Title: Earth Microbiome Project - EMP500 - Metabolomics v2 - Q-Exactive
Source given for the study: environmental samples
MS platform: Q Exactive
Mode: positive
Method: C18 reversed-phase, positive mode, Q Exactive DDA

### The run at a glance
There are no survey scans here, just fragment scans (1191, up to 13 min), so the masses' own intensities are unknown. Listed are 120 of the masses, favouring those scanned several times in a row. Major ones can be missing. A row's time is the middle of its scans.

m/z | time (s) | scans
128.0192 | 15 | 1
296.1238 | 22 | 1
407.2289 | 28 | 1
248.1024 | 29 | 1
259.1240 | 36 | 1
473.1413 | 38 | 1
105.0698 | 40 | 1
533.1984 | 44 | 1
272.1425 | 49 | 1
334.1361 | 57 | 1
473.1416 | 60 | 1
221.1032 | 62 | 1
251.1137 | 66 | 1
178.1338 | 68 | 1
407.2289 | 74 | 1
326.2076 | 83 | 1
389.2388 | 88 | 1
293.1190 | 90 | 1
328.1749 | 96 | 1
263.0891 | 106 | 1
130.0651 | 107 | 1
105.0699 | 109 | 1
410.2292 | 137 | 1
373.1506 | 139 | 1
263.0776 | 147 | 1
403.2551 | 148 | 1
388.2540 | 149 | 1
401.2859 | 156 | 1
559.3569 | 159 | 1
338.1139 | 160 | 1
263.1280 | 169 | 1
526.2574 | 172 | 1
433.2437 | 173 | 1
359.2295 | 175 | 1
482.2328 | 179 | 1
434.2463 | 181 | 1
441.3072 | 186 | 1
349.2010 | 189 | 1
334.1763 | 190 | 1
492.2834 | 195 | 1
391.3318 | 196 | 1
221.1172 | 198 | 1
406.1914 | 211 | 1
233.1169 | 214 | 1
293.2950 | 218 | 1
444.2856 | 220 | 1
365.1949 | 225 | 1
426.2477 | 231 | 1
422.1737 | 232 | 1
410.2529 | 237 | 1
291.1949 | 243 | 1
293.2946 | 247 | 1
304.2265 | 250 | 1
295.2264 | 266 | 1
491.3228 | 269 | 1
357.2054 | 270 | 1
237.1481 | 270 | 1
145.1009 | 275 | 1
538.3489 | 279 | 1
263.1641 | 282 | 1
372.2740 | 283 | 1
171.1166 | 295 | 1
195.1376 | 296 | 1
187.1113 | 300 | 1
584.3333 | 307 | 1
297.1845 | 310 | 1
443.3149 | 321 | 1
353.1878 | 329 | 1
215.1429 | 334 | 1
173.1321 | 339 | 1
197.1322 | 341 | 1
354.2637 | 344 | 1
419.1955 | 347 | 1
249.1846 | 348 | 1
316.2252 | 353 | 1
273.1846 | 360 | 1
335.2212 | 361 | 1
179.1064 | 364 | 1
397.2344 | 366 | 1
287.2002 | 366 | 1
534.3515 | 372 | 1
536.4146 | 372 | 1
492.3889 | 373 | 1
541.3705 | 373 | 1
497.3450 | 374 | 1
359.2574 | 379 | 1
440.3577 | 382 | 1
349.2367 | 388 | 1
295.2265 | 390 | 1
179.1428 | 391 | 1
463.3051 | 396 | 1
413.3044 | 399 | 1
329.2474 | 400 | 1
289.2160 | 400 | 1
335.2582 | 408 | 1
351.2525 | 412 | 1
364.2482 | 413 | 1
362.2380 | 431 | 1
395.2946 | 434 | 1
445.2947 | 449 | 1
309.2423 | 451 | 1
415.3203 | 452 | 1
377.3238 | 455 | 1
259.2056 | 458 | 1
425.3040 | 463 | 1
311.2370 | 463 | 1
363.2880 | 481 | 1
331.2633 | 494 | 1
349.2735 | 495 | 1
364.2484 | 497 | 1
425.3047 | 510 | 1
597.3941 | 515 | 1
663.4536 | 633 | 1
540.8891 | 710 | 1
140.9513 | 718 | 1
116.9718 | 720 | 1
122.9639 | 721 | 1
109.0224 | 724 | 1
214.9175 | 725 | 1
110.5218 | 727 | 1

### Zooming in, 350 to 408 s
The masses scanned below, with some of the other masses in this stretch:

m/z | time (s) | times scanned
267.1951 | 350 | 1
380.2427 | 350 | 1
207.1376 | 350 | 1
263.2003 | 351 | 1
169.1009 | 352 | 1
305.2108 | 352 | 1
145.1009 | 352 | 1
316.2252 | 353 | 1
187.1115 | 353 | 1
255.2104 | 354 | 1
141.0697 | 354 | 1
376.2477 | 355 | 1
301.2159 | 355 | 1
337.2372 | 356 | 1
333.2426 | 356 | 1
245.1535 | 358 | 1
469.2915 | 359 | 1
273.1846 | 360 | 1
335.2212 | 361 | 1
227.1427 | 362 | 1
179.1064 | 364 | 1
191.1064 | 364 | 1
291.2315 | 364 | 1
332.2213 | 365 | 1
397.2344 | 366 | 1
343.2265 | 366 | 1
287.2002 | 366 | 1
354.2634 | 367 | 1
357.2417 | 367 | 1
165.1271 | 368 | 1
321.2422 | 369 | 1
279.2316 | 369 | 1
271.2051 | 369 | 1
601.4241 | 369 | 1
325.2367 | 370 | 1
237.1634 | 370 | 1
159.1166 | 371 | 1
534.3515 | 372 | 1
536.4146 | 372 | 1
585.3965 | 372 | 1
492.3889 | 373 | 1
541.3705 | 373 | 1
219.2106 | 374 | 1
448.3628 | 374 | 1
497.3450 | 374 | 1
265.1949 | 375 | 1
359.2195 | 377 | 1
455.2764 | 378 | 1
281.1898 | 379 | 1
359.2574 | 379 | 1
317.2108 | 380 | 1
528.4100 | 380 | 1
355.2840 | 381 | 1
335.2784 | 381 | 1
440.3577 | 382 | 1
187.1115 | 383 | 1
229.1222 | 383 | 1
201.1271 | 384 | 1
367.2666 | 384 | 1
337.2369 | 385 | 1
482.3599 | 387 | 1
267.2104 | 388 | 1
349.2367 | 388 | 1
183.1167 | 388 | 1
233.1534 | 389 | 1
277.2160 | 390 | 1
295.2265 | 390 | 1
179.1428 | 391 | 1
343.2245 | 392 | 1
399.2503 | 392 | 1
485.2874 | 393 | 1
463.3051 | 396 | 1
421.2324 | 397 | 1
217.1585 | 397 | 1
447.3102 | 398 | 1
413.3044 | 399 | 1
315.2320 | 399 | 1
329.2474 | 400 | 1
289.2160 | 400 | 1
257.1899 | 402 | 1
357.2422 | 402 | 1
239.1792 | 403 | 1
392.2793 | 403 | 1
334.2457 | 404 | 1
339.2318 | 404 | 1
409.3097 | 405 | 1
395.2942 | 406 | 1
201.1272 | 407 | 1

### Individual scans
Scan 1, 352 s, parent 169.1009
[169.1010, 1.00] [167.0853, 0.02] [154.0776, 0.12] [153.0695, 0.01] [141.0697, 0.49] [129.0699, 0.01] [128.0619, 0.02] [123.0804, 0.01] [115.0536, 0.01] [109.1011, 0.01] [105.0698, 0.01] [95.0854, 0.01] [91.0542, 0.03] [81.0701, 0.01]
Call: The ion is C13H13+. Confidence 1.00.
Assigned peaks: 91.0542 C7H7+ (C6H6 lost); 141.0697 C11H9+ (C2H4 lost); 154.0776 C12H10+•; 169.1010 precursor

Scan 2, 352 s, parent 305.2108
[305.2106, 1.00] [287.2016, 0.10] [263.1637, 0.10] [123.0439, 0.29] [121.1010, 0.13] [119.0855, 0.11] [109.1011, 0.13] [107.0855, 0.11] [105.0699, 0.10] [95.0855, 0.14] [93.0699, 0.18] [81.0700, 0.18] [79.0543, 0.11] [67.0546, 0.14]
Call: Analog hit: FA 18:3;O2 | [M+H-H2O]+ | delta +12.0000 | +C. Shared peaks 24, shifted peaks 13. That gives C19H29O3+. Treat the relationship as a lead only.
Assigned peaks: 67.0546 C5H7+; 79.0543 C6H7+; 81.0700 C6H9+; 93.0699 C7H9+; 95.0855 C7H11+; 105.0699 C8H9+; 107.0855 C8H11+ (C11H18O3 lost); 109.1011 C8H13+ (C11H16O3 lost); 119.0855 C9H11+ (C10H18O3 lost); 121.1010 C9H13+ (C10H16O3 lost); 305.2106 precursor

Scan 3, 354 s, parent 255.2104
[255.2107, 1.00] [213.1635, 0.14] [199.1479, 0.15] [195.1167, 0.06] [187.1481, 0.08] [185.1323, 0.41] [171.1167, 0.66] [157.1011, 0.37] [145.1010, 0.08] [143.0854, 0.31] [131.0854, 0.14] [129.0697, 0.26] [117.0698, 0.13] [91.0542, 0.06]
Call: The ion is C19H27+. Confidence 0.99.
Assigned peaks: 91.0542 C7H7+ (C12H20 lost); 117.0698 C9H9+ (C10H18 lost); 129.0697 C10H9+ (C9H18 lost); 143.0854 C11H11+ (C8H16 lost); 145.1010 C11H13+ (C8H14 lost); 157.1011 C12H13+ (C7H14 lost); 171.1167 C13H15+ (C6H12 lost); 185.1323 C14H17+ (C5H10 lost); 187.1481 C14H19+ (C5H8 lost); 199.1479 C15H19+ (C4H8 lost); 213.1635 C16H21+ (C3H6 lost); 255.2107 precursor

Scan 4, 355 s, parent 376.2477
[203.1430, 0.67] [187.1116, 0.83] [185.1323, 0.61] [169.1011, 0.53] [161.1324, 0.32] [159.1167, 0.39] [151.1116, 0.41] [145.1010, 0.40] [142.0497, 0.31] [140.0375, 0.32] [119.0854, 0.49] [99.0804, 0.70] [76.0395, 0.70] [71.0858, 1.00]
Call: Best ion formula, uncertain: C22H34NO4+. Confidence 0.80.
Assigned peaks: 71.0858 C5H11+; 76.0395 C2H6NO2+; 99.0804 C6H11O+; 119.0854 C9H11+; 142.0497 C6H8NO3+; 145.1010 C11H13+; 151.1116 C10H15O+; 159.1167 C12H15+; 161.1324 C12H17+; 169.1011 C13H13+; 185.1323 C14H17+ (C8H17NO4 lost); 187.1116 C13H15O+ (C9H19NO3 lost); 203.1430 C14H19O+ (C8H15NO3 lost)

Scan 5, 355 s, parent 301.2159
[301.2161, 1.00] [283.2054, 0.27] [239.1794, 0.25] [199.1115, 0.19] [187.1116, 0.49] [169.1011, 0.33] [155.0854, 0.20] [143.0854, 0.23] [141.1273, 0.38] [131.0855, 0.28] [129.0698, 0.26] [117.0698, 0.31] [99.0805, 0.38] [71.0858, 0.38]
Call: The ion is C20H29O2+. Confidence 0.99.
Assigned peaks: 71.0858 C5H11+; 99.0805 C6H11O+; 117.0698 C9H9+ (C11H20O2 lost); 129.0698 C10H9+ (C10H20O2 lost); 141.1273 C9H17O+ (C11H12O lost); 143.0854 C11H11+ (C9H18O2 lost); 155.0854 C12H11+ (C8H18O2 lost); 169.1011 C13H13+ (C7H16O2 lost); 187.1116 C13H15O+ (C7H14O lost); 199.1115 C14H15O+ (C6H14O lost); 239.1794 C18H23+ (C2H6O2 lost); 283.2054 C20H27O+ (H2O lost); 301.2161 precursor

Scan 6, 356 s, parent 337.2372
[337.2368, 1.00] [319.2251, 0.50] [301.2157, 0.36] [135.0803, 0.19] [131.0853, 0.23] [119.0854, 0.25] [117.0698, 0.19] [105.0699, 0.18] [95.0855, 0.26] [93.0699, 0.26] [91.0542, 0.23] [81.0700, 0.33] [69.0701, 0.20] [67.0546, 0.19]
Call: The ion is C20H33O4+. Confidence 1.00.
Assigned peaks: 67.0546 C5H7+; 69.0701 C5H9+; 81.0700 C6H9+; 91.0542 C7H7+; 93.0699 C7H9+; 95.0855 C7H11+; 105.0699 C8H9+; 117.0698 C9H9+; 119.0854 C9H11+; 135.0803 C9H11O+; 301.2157 C20H29O2+ (2 H2O lost); 319.2251 C20H31O3+ (H2O lost); 337.2368 precursor

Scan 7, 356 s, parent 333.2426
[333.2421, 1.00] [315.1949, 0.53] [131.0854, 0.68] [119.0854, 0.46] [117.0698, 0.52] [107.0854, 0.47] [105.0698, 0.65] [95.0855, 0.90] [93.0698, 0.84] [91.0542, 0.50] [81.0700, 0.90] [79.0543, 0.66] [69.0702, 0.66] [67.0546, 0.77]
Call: The ion is C21H33O3+. Confidence 1.00.
Assigned peaks: 67.0546 C5H7+; 69.0702 C5H9+; 79.0543 C6H7+; 81.0700 C6H9+; 91.0542 C7H7+; 93.0698 C7H9+; 95.0855 C7H11+; 105.0698 C8H9+; 107.0854 C8H11+; 117.0698 C9H9+; 119.0854 C9H11+; 333.2421 precursor

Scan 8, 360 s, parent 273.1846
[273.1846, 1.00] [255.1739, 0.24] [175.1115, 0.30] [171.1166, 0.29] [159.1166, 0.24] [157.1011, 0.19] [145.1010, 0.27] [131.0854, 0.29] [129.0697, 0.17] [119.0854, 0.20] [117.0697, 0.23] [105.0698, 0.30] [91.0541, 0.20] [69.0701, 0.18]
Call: The ion is C18H25O2+. Confidence 1.00.
Assigned peaks: 69.0701 C5H9+; 91.0541 C7H7+ (C11H18O2 lost); 105.0698 C8H9+ (C10H16O2 lost); 117.0697 C9H9+ (C9H16O2 lost); 119.0854 C9H11+ (C9H14O2 lost); 129.0697 C10H9+ (C8H16O2 lost); 145.1010 C11H13+ (C7H12O2 lost); 157.1011 C12H13+ (C6H12O2 lost); 159.1166 C12H15+ (C6H10O2 lost); 171.1166 C13H15+ (C5H10O2 lost); 175.1115 C12H15O+ (C6H10O lost); 255.1739 C18H23O+ (H2O lost); 273.1846 precursor

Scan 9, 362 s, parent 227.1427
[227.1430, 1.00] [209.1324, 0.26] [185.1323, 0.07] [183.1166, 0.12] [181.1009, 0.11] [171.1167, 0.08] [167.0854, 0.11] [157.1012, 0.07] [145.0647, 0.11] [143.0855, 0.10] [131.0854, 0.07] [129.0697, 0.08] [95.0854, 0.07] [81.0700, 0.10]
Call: The ion is C16H19O+. Confidence 1.00.
Assigned peaks: 81.0700 C6H9+ (C10H10O lost); 95.0854 C7H11+ (C9H8O lost); 129.0697 C10H9+ (C6H10O lost); 143.0855 C11H11+ (C5H8O lost); 145.0647 C10H9O+ (C6H10 lost); 157.1012 C12H13+ (C4H6O lost); 167.0854 C13H11+ (C3H8O lost); 171.1167 C13H15+ (C3H4O lost); 181.1009 C14H13+ (C2H6O lost); 183.1166 C14H15+ (C2H4O lost); 185.1323 C14H17+ (C2H2O lost); 209.1324 C16H17+ (H2O lost); 227.1430 precursor

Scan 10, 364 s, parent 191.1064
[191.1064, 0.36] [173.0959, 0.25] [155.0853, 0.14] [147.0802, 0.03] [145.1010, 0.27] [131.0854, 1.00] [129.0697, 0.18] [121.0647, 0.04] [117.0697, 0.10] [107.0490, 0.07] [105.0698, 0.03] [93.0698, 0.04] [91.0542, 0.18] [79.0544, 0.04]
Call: The ion is C12H15O2+. Confidence 1.00.
Candidates, with the chance of each: CCC=Cc1oc(O)c2c1CCC=C2 as [M+H]+: 0.09; O=C1CC2CCC(=O)C2CC=CCCO1 as [M+H-H2O]+: 0.05; O=C(O)CCCCCCC1=CC=CC1=O as [M+H-H2O]+ (in silico): 0.04; other: 0.82
Assigned peaks: 79.0544 C6H7+ (C6H8O2 lost); 91.0542 C7H7+ (C5H8O2 lost); 107.0490 C7H7O+ (C5H8O lost); 117.0697 C9H9+ (C3H6O2 lost); 121.0647 C8H9O+ (C4H6O lost); 129.0697 C10H9+ (C2H6O2 lost); 145.1010 C11H13+ (CH2O2 lost); 155.0853 C12H11+ (2 H2O lost); 173.0959 C12H13O+ (H2O lost); 191.1064 precursor

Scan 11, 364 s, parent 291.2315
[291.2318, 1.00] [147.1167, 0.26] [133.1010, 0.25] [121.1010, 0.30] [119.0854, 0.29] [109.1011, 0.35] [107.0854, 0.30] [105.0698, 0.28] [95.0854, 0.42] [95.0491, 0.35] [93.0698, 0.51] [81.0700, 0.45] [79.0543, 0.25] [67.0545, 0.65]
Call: The ion is C19H31O2+. Confidence 1.00.
Assigned peaks: 67.0545 C5H7+; 79.0543 C6H7+; 81.0700 C6H9+; 93.0698 C7H9+ (C12H22O2 lost); 95.0491 C6H7O+ (C13H24O lost); 95.0854 C7H11+ (C12H20O2 lost); 105.0698 C8H9+ (C11H22O2 lost); 107.0854 C8H11+ (C11H20O2 lost); 109.1011 C8H13+ (C11H18O2 lost); 119.0854 C9H11+ (C10H20O2 lost); 121.1010 C9H13+ (C10H18O2 lost); 133.1010 C10H13+ (C9H18O2 lost); 147.1167 C11H15+ (C8H16O2 lost); 291.2318 precursor

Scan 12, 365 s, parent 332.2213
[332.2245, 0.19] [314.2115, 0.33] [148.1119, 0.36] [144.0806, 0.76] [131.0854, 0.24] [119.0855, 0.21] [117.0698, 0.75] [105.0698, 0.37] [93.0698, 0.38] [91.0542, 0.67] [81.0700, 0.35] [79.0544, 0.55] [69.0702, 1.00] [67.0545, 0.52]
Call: The ion is C20H30NO3+. Confidence 1.00.
Assigned peaks: 67.0545 C5H7+; 69.0702 C5H9+; 79.0544 C6H7+; 81.0700 C6H9+; 91.0542 C7H7+; 93.0698 C7H9+; 105.0698 C8H9+; 117.0698 C9H9+; 119.0855 C9H11+; 144.0806 C10H10N+ (C10H20O3 lost); 148.1119 C10H14N+ (C10H16O3 lost); 314.2115 C20H28NO2+ (H2O lost); 332.2245 precursor

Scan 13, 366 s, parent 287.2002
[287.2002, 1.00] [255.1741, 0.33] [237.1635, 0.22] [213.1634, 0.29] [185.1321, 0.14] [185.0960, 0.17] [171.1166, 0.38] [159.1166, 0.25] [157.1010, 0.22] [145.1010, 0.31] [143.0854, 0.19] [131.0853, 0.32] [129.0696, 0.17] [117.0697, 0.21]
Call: The ion is C19H27O2+. Confidence 1.00.
Assigned peaks: 117.0697 C9H9+ (C10H18O2 lost); 129.0696 C10H9+ (C9H18O2 lost); 143.0854 C11H11+ (C8H16O2 lost); 145.1010 C11H13+ (C8H14O2 lost); 157.1010 C12H13+ (C7H14O2 lost); 159.1166 C12H15+ (C7H12O2 lost); 171.1166 C13H15+ (C6H12O2 lost); 185.0960 C13H13O+ (C6H14O lost); 185.1321 C14H17+ (C5H10O2 lost); 213.1634 C16H21+ (C3H6O2 lost); 237.1635 C18H21+; 255.1741 C18H23O+ (CH4O lost); 287.2002 precursor

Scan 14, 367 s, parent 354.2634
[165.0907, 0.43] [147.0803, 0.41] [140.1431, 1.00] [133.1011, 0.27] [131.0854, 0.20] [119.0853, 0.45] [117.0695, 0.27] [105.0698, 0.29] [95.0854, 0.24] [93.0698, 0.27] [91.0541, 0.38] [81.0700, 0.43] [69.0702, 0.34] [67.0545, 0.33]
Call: The ion is C20H36NO4+. Confidence 1.00.
Assigned peaks: 67.0545 C5H7+; 69.0702 C5H9+; 81.0700 C6H9+; 91.0541 C7H7+; 93.0698 C7H9+; 95.0854 C7H11+; 105.0698 C8H9+; 117.0695 C9H9+; 119.0853 C9H11+; 133.1011 C10H13+; 147.0803 C10H11O+; 165.0907 C10H13O2+ (C10H23NO2 lost)

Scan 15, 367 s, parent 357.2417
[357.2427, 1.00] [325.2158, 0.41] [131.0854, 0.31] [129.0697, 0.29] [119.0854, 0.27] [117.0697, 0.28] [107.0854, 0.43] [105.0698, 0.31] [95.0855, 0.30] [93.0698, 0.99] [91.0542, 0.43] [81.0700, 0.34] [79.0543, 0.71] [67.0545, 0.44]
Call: The ion is C23H33O3+. Confidence 1.00.
Assigned peaks: 67.0545 C5H7+; 79.0543 C6H7+; 81.0700 C6H9+; 91.0542 C7H7+; 93.0698 C7H9+; 95.0855 C7H11+; 105.0698 C8H9+; 107.0854 C8H11+; 117.0697 C9H9+; 119.0854 C9H11+; 129.0697 C10H9+; 325.2158 C22H29O2+ (CH4O lost); 357.2427 precursor

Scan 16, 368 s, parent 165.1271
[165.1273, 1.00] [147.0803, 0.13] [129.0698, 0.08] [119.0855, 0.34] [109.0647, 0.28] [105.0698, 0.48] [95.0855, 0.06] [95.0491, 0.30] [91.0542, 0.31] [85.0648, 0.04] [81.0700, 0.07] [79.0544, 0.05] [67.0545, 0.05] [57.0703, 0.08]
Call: The ion is C11H17O+. Confidence 1.00.
Assigned peaks: 57.0703 C4H9+ (C7H8O lost); 67.0545 C5H7+ (C6H10O lost); 79.0544 C6H7+ (C5H10O lost); 81.0700 C6H9+ (C5H8O lost); 85.0648 C5H9O+ (C6H8 lost); 91.0542 C7H7+ (C4H10O lost); 95.0491 C6H7O+ (C5H10 lost); 95.0855 C7H11+ (C4H6O lost); 105.0698 C8H9+ (C3H8O lost); 109.0647 C7H9O+ (C4H8 lost); 119.0855 C9H11+ (C2H6O lost); 165.1273 precursor

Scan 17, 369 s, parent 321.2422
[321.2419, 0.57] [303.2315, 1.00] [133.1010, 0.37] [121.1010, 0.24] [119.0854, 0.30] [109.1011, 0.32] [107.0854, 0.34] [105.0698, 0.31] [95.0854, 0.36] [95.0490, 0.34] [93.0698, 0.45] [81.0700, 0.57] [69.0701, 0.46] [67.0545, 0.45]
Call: Ion C20H33O3+, likely [M+H]+ of C20H32O3; structure open. Confidence 0.80.
Assigned peaks: 67.0545 C5H7+; 69.0701 C5H9+; 81.0700 C6H9+; 93.0698 C7H9+; 95.0490 C6H7O+; 95.0854 C7H11+; 105.0698 C8H9+; 107.0854 C8H11+; 109.1011 C8H13+; 119.0854 C9H11+; 121.1010 C9H13+; 133.1010 C10H13+ (C10H20O3 lost); 303.2315 C20H31O2+ (H2O lost); 321.2419 precursor

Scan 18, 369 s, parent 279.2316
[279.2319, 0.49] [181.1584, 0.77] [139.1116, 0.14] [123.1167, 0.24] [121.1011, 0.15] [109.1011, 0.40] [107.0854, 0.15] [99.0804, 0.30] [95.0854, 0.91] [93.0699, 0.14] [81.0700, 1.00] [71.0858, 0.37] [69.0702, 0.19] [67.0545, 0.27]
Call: The ion is C18H31O2+. Confidence 1.00.
Assigned peaks: 67.0545 C5H7+; 69.0702 C5H9+; 71.0858 C5H11+; 81.0700 C6H9+ (C12H22O2 lost); 93.0699 C7H9+ (C11H22O2 lost); 95.0854 C7H11+ (C11H20O2 lost); 99.0804 C6H11O+ (C12H20O lost); 107.0854 C8H11+ (C10H20O2 lost); 109.1011 C8H13+ (C10H18O2 lost); 121.1011 C9H13+ (C9H18O2 lost); 123.1167 C9H15+ (C9H16O2 lost); 139.1116 C9H15O+ (C9H16O lost); 181.1584 C12H21O+ (C6H10O lost); 279.2319 precursor

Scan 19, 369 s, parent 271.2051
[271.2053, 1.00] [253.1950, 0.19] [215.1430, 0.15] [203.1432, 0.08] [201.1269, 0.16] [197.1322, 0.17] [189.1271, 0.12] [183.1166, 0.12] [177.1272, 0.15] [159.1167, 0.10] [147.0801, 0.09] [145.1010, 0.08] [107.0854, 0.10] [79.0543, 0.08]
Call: The ion is C19H27O+. Confidence 0.99.
Assigned peaks: 79.0543 C6H7+ (C13H20O lost); 107.0854 C8H11+ (C11H16O lost); 145.1010 C11H13+ (C8H14O lost); 147.0801 C10H11O+ (C9H16 lost); 159.1167 C12H15+ (C7H12O lost); 177.1272 C12H17O+ (C7H10 lost); 183.1166 C14H15+ (C5H12O lost); 189.1271 C13H17O+ (C6H10 lost); 197.1322 C15H17+ (C4H10O lost); 201.1269 C14H17O+ (C5H10 lost); 203.1432 C14H19O+ (C5H8 lost); 215.1430 C15H19O+ (C4H8 lost); 253.1950 C19H25+ (H2O lost); 271.2053 precursor

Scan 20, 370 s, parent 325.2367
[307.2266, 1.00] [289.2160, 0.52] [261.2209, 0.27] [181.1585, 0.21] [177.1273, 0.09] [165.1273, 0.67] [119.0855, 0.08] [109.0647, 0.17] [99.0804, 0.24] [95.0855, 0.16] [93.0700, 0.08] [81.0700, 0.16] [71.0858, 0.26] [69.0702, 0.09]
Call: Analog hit: FA 18:2;O | [M+H]+ | delta +27.9949 | +CO. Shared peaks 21, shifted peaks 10. Ion C19H33O4+, neutral C19H32O4. Treat the relationship as a lead only.
Assigned peaks: 81.0700 C6H9+; 93.0700 C7H9+; 95.0855 C7H11+; 99.0804 C6H11O+; 109.0647 C7H9O+; 119.0855 C9H11+; 165.1273 C11H17O+ (C8H16O3 lost); 177.1273 C12H17O+ (C7H16O3 lost); 181.1585 C12H21O+ (C7H12O3 lost); 261.2209 C18H29O+ (CH2O2 + H2O lost); 289.2160 C19H29O2+ (2 H2O lost); 307.2266 C19H31O3+ (H2O lost)

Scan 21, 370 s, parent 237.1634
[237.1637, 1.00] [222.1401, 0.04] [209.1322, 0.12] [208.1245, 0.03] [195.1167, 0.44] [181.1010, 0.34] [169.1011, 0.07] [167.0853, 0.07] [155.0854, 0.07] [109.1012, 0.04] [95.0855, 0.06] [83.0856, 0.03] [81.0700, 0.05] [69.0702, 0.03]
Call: The ion is C18H21+. Confidence 1.00.
Assigned peaks: 69.0702 C5H9+ (C13H12 lost); 81.0700 C6H9+ (C12H12 lost); 83.0856 C6H11+ (C12H10 lost); 95.0855 C7H11+ (C11H10 lost); 109.1012 C8H13+ (C10H8 lost); 155.0854 C12H11+ (C6H10 lost); 167.0853 C13H11+ (C5H10 lost); 169.1011 C13H13+ (C5H8 lost); 181.1010 C14H13+ (C4H8 lost); 195.1167 C15H15+ (C3H6 lost); 209.1322 C16H17+ (C2H4 lost); 237.1637 precursor

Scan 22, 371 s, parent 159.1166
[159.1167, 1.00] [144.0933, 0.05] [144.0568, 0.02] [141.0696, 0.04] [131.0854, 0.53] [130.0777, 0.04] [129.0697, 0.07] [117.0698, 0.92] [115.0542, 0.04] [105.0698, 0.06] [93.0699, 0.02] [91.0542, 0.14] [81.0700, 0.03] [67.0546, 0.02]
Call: The ion is C12H15+. Confidence 1.00.
Assigned peaks: 91.0542 C7H7+ (C5H8 lost); 105.0698 C8H9+ (C4H6 lost); 117.0698 C9H9+ (C3H6 lost); 129.0697 C10H9+ (C2H6 lost); 159.1167 precursor

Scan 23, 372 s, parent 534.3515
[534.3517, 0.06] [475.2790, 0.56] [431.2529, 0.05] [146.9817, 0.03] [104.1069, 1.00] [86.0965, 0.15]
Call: Ion C25H54NNaO7P+, likely [M+Na]+ of C25H54NO7P; structure open. Confidence 0.99. Class: Glycerophospholipids.
Assigned peaks: 86.0965 C5H12N+; 104.1069 C5H14NO+; 431.2529 C20H41NaO6P+ (C5H13NO lost); 475.2790 C22H45NaO7P+ (C3H9N lost); 534.3517 precursor

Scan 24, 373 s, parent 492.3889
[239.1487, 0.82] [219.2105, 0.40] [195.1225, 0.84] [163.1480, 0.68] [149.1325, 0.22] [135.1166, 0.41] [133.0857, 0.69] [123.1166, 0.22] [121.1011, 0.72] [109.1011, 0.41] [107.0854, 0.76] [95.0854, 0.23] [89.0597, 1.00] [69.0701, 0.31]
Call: Ion C26H54NO7+, likely [M+NH4]+ of C26H50O7; structure open. Confidence 0.93.
Assigned peaks: 69.0701 C5H9+; 95.0854 C7H11+; 107.0854 C8H11+; 109.1011 C8H13+; 121.1011 C9H13+; 123.1166 C9H15+; 135.1166 C10H15+; 149.1325 C11H17+; 163.1480 C12H19+; 195.1225 C8H19O5+; 219.2105 C16H27+; 239.1487 C10H23O6+

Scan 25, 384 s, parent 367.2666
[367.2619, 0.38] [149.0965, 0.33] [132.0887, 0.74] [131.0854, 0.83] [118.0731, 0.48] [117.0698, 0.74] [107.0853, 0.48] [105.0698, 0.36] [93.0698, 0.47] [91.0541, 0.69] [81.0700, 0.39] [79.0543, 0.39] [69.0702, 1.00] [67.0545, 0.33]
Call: Small ions: 149.0965 C10H13O+, 117.0698 C9H9+, 107.0853 C8H11+, 105.0698 C8H9+, 93.0698 C7H9+, 91.0541 C7H7+, 81.0700 C6H9+, 79.0543 C6H7+, 69.0702 C5H9+, 67.0545 C5H7+. Commonly read as 91.0541 (benzyl or tropylium), though other structures fit. Formula: undetermined. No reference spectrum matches.

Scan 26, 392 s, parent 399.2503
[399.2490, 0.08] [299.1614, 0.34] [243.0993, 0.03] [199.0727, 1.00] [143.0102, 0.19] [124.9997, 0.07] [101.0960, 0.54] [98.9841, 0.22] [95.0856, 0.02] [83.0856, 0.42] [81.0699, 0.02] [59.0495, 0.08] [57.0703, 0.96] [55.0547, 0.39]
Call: [M+H]+ of C18H39O7P: Tri(butoxyethyl)phosphate, CCCCOCCOP(=O)(OCCOCCCC)OCCOCCCC. Confidence 0.97. Class: Organic phosphoric acids and derivatives.
Candidates for C18H39O7P [M+H]+, with the chance of each: Tri(butoxyethyl)phosphate, CCCCOCCOP(=O)(OCCOCCCC)OCCOCCCC: 0.97; other: 0.03
Assigned peaks: 55.0547 C4H7+; 57.0703 C4H9+; 59.0495 C3H7O+; 83.0856 C6H11+; 98.9841 H4O4P+; 101.0960 C6H13O+; 124.9997 C2H6O4P+; 143.0102 C2H8O5P+; 199.0727 C6H16O5P+; 299.1614 C12H28O6P+ (C6H12O lost); 399.2490 precursor

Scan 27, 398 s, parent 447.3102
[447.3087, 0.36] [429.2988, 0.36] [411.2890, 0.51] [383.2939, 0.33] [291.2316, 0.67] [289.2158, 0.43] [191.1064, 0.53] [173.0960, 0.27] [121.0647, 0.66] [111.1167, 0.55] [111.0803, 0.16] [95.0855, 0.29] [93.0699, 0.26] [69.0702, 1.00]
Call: The ion is C27H43O5+. Confidence 0.97.
Assigned peaks: 69.0702 C5H9+; 93.0699 C7H9+; 95.0855 C7H11+; 111.0803 C7H11O+; 111.1167 C8H15+; 121.0647 C8H9O+; 173.0960 C12H13O+; 191.1064 C12H15O2+; 289.2158 C19H29O2+ (C8H14O3 lost); 291.2316 C19H31O2+ (C8H12O3 lost); 383.2939 C26H39O2+ (CH2O2 + H2O lost); 411.2890 C27H39O3+ (2 H2O lost); 429.2988 C27H41O4+ (H2O lost); 447.3087 precursor

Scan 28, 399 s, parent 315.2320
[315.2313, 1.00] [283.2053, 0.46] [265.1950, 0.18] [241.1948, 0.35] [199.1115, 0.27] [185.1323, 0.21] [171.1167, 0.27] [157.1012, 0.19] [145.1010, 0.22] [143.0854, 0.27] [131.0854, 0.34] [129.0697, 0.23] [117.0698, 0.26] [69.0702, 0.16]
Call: The ion is C21H31O2+. Confidence 1.00.
Assigned peaks: 69.0702 C5H9+; 117.0698 C9H9+ (C12H22O2 lost); 129.0697 C10H9+ (C11H22O2 lost); 143.0854 C11H11+ (C10H20O2 lost); 145.1010 C11H13+ (C10H18O2 lost); 157.1012 C12H13+ (C9H18O2 lost); 171.1167 C13H15+ (C8H16O2 lost); 185.1323 C14H17+ (C7H14O2 lost); 199.1115 C14H15O+ (C7H16O lost); 241.1948 C18H25+ (C3H6O2 lost); 265.1950 C20H25+; 283.2053 C20H27O+ (CH4O lost); 315.2313 precursor

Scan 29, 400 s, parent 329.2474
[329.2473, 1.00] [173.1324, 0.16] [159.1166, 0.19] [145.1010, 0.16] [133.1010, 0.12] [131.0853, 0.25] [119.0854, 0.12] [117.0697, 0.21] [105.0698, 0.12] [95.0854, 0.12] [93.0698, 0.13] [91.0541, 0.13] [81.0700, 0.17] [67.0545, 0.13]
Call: The ion is C22H33O2+. Confidence 1.00.
Assigned peaks: 67.0545 C5H7+; 81.0700 C6H9+; 91.0541 C7H7+; 93.0698 C7H9+; 95.0854 C7H11+; 105.0698 C8H9+; 117.0697 C9H9+; 119.0854 C9H11+; 133.1010 C10H13+ (C12H20O2 lost); 145.1010 C11H13+ (C11H20O2 lost); 159.1166 C12H15+ (C10H18O2 lost); 173.1324 C13H17+ (C9H16O2 lost); 329.2473 precursor

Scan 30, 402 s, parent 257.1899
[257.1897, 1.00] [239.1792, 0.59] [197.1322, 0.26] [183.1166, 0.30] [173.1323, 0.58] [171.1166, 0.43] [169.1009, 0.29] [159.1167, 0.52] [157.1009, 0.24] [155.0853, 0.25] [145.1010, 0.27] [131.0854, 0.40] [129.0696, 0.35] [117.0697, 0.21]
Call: The ion is C18H25O+. Confidence 1.00.
Assigned peaks: 117.0697 C9H9+ (C9H16O lost); 129.0696 C10H9+ (C8H16O lost); 145.1010 C11H13+ (C7H12O lost); 155.0853 C12H11+ (C6H14O lost); 157.1009 C12H13+ (C6H12O lost); 159.1167 C12H15+ (C6H10O lost); 169.1009 C13H13+ (C5H12O lost); 171.1166 C13H15+ (C5H10O lost); 173.1323 C13H17+ (C5H8O lost); 183.1166 C14H15+ (C4H10O lost); 197.1322 C15H17+ (C3H8O lost); 239.1792 C18H23+ (H2O lost); 257.1897 precursor

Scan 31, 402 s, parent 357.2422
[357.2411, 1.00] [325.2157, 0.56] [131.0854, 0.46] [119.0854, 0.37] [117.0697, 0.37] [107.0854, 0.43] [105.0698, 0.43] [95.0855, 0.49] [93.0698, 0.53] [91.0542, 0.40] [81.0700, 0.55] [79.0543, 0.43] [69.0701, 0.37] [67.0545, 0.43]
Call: The ion is C23H33O3+. Confidence 1.00.
Assigned peaks: 67.0545 C5H7+; 69.0701 C5H9+; 79.0543 C6H7+; 81.0700 C6H9+; 91.0542 C7H7+; 93.0698 C7H9+; 95.0855 C7H11+; 105.0698 C8H9+; 107.0854 C8H11+; 117.0697 C9H9+; 119.0854 C9H11+; 325.2157 C22H29O2+ (CH4O lost); 357.2411 precursor

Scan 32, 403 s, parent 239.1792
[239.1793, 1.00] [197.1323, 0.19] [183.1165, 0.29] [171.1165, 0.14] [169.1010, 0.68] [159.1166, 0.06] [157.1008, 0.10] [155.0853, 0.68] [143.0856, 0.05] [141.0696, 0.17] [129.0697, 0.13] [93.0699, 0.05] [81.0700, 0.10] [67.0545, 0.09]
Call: The ion is C18H23+. Confidence 0.98.
Assigned peaks: 67.0545 C5H7+ (C13H16 lost); 81.0700 C6H9+ (C12H14 lost); 93.0699 C7H9+ (C11H14 lost); 129.0697 C10H9+ (C8H14 lost); 141.0696 C11H9+ (C7H14 lost); 143.0856 C11H11+ (C7H12 lost); 155.0853 C12H11+ (C6H12 lost); 157.1008 C12H13+ (C6H10 lost); 159.1166 C12H15+ (C6H8 lost); 169.1010 C13H13+ (C5H10 lost); 171.1165 C13H15+ (C5H8 lost); 183.1165 C14H15+ (C4H8 lost); 197.1323 C15H17+ (C3H6 lost); 239.1793 precursor

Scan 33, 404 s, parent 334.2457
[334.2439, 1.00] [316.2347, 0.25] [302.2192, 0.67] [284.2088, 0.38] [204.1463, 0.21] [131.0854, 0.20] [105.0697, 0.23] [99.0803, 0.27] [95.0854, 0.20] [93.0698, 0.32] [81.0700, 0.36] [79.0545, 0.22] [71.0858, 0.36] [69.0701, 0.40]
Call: The ion is C21H33O3+. The selected precursor is its M+1 isotope peak. Confidence 0.97.

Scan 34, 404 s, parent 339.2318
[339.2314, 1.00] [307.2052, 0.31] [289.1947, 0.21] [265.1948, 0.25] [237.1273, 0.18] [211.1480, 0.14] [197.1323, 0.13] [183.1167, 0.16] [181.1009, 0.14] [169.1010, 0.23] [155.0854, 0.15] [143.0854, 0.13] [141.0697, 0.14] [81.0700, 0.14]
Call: The ion is C23H31O2+. Confidence 1.00.
Assigned peaks: 81.0700 C6H9+; 141.0697 C11H9+ (C12H22O2 lost); 143.0854 C11H11+ (C12H20O2 lost); 155.0854 C12H11+ (C11H20O2 lost); 169.1010 C13H13+ (C10H18O2 lost); 181.1009 C14H13+ (C9H18O2 lost); 183.1167 C14H15+ (C9H16O2 lost); 197.1323 C15H17+ (C8H14O2 lost); 211.1480 C16H19+ (C7H12O2 lost); 237.1273 C17H17O+ (C6H14O lost); 265.1948 C20H25+ (C3H6O2 lost); 289.1947 C22H25+; 307.2052 C22H27O+ (CH4O lost); 339.2314 precursor

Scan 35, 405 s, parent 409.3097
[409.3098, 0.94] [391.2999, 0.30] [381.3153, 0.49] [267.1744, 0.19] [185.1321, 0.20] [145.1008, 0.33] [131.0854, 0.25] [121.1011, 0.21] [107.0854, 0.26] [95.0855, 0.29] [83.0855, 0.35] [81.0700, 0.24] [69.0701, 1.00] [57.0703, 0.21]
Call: The ion is C28H41O2+. Confidence 0.92.
Assigned peaks: 57.0703 C4H9+; 69.0701 C5H9+; 81.0700 C6H9+; 83.0855 C6H11+; 95.0855 C7H11+; 107.0854 C8H11+; 121.1011 C9H13+; 145.1008 C11H13+; 185.1321 C14H17+; 267.1744 C19H23O+ (C9H18O lost); 381.3153 C27H41O+ (CO lost); 391.2999 C28H39O+ (H2O lost); 409.3098 precursor

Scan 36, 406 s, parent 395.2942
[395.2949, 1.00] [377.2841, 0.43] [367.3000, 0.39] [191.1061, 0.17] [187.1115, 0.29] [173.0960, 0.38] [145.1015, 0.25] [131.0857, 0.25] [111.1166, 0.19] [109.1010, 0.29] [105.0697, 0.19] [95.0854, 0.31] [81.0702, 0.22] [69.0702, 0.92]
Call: The ion is C27H39O2+. Confidence 1.00. Class: Steroids and steroid derivatives.
Assigned peaks: 69.0702 C5H9+; 81.0702 C6H9+; 95.0854 C7H11+; 105.0697 C8H9+; 109.1010 C8H13+; 111.1166 C8H15+; 145.1015 C11H13+; 173.0960 C12H13O+; 187.1115 C13H15O+; 191.1061 C12H15O2+; 367.3000 C26H39O+ (CO lost); 377.2841 C27H37O+ (H2O lost); 395.2949 precursor

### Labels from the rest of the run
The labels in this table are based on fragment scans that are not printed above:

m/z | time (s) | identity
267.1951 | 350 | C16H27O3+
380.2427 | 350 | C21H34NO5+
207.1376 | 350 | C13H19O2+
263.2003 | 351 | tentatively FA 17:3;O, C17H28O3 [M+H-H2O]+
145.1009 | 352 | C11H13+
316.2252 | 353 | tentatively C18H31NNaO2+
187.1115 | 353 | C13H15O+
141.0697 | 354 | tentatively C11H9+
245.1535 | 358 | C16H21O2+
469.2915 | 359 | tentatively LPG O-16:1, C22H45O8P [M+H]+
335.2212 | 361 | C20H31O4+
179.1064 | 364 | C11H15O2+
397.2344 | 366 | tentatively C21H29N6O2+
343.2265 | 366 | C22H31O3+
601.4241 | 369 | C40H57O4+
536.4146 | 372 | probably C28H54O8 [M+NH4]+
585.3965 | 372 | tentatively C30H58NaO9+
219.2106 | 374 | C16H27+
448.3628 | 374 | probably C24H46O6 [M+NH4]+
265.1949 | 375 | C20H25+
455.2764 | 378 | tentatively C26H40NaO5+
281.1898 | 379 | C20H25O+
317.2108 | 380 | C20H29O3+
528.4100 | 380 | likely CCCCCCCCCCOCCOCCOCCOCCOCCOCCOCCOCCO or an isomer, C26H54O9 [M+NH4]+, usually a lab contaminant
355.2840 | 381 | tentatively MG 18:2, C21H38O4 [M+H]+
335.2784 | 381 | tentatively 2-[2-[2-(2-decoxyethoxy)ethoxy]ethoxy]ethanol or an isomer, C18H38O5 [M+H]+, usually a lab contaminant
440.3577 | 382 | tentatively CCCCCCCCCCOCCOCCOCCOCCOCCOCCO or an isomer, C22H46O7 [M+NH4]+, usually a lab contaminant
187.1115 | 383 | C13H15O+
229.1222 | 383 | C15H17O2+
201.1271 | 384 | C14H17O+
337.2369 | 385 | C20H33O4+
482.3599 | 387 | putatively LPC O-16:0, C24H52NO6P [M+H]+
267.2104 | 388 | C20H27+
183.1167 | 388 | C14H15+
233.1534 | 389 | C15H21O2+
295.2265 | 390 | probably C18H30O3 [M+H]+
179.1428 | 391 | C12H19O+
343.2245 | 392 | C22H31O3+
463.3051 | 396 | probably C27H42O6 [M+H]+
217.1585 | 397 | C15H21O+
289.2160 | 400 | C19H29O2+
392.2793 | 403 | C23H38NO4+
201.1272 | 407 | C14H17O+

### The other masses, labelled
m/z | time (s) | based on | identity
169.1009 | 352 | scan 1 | C13H13+
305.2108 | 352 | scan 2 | C19H29O3+
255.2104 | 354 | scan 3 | C19H27+
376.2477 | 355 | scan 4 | tentatively C22H34NO4+
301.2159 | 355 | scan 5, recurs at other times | C20H29O2+ (perhaps background, or a peak's tail)
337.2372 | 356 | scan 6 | C20H33O4+
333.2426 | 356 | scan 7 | C21H33O3+
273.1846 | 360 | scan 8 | C18H25O2+
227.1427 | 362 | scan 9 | C16H19O+
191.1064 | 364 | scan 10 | C12H15O2+
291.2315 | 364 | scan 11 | C19H31O2+
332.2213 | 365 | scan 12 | C20H30NO3+
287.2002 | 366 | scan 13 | C19H27O2+
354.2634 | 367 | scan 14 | C20H36NO4+
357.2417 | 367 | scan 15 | C23H33O3+
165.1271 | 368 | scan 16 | C11H17O+
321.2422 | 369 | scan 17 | probably C20H32O3 [M+H]+
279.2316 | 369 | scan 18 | C18H31O2+
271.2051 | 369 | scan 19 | C19H27O+
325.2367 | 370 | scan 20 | probably C19H32O4 [M+H]+
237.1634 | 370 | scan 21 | C18H21+
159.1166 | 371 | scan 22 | C12H15+
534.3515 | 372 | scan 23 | probably C25H54NO7P [M+Na]+
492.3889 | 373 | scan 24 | probably C26H50O7 [M+NH4]+
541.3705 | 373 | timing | probably [M+Na]+ of the molecule that gives 536.4146 (C28H54O8)
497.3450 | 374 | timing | probably [M+Na]+ of the molecule that gives 492.3889 (C26H50O7)
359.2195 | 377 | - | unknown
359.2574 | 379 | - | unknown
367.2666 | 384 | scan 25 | unknown
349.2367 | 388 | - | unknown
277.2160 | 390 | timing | probably [M+H-H2O]+ of the molecule that gives 295.2265 (C18H30O3)
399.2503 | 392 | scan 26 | Tri(butoxyethyl)phosphate, C18H39O7P [M+H]+, usually a lab contaminant
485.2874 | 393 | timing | probably [M+Na]+ of the molecule that gives 463.3051 (C27H42O6)
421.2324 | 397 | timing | probably [M+Na]+ of the molecule that gives 399.2503 (Tri(butoxyethyl)phosphate), usually a lab contaminant
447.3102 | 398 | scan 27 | C27H43O5+
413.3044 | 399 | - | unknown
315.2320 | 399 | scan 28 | C21H31O2+
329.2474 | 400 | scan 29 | C22H33O2+
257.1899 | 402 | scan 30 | C18H25O+
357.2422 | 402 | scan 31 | C23H33O3+
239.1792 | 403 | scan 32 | C18H23+
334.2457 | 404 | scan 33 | perhaps an isotope peak of C21H33O3+
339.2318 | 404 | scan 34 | C23H31O2+
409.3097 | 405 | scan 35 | C28H41O2+
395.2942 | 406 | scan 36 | C27H39O2+

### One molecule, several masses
- At 372 s, 2 masses probably come from one molecule, C28H54O8: 536.4146 [M+NH4]+ and 541.3705 [M+Na]+.
- At 373 s, 2 masses probably come from one molecule, C26H50O7: 492.3889 [M+NH4]+ and 497.3450 [M+Na]+.
- At 390 s, 2 masses probably come from one molecule, C18H30O3: 295.2265 [M+H]+ and 277.2160 [M+H-H2O]+.
- At 392 s, 2 masses probably come from one molecule, Tri(butoxyethyl)phosphate (C18H39O7P), usually a lab contaminant: 399.2503 [M+H]+ and 421.2324 [M+Na]+.
- At 396 s, 2 masses probably come from one molecule, C27H42O6: 463.3051 [M+H]+ and 485.2874 [M+Na]+.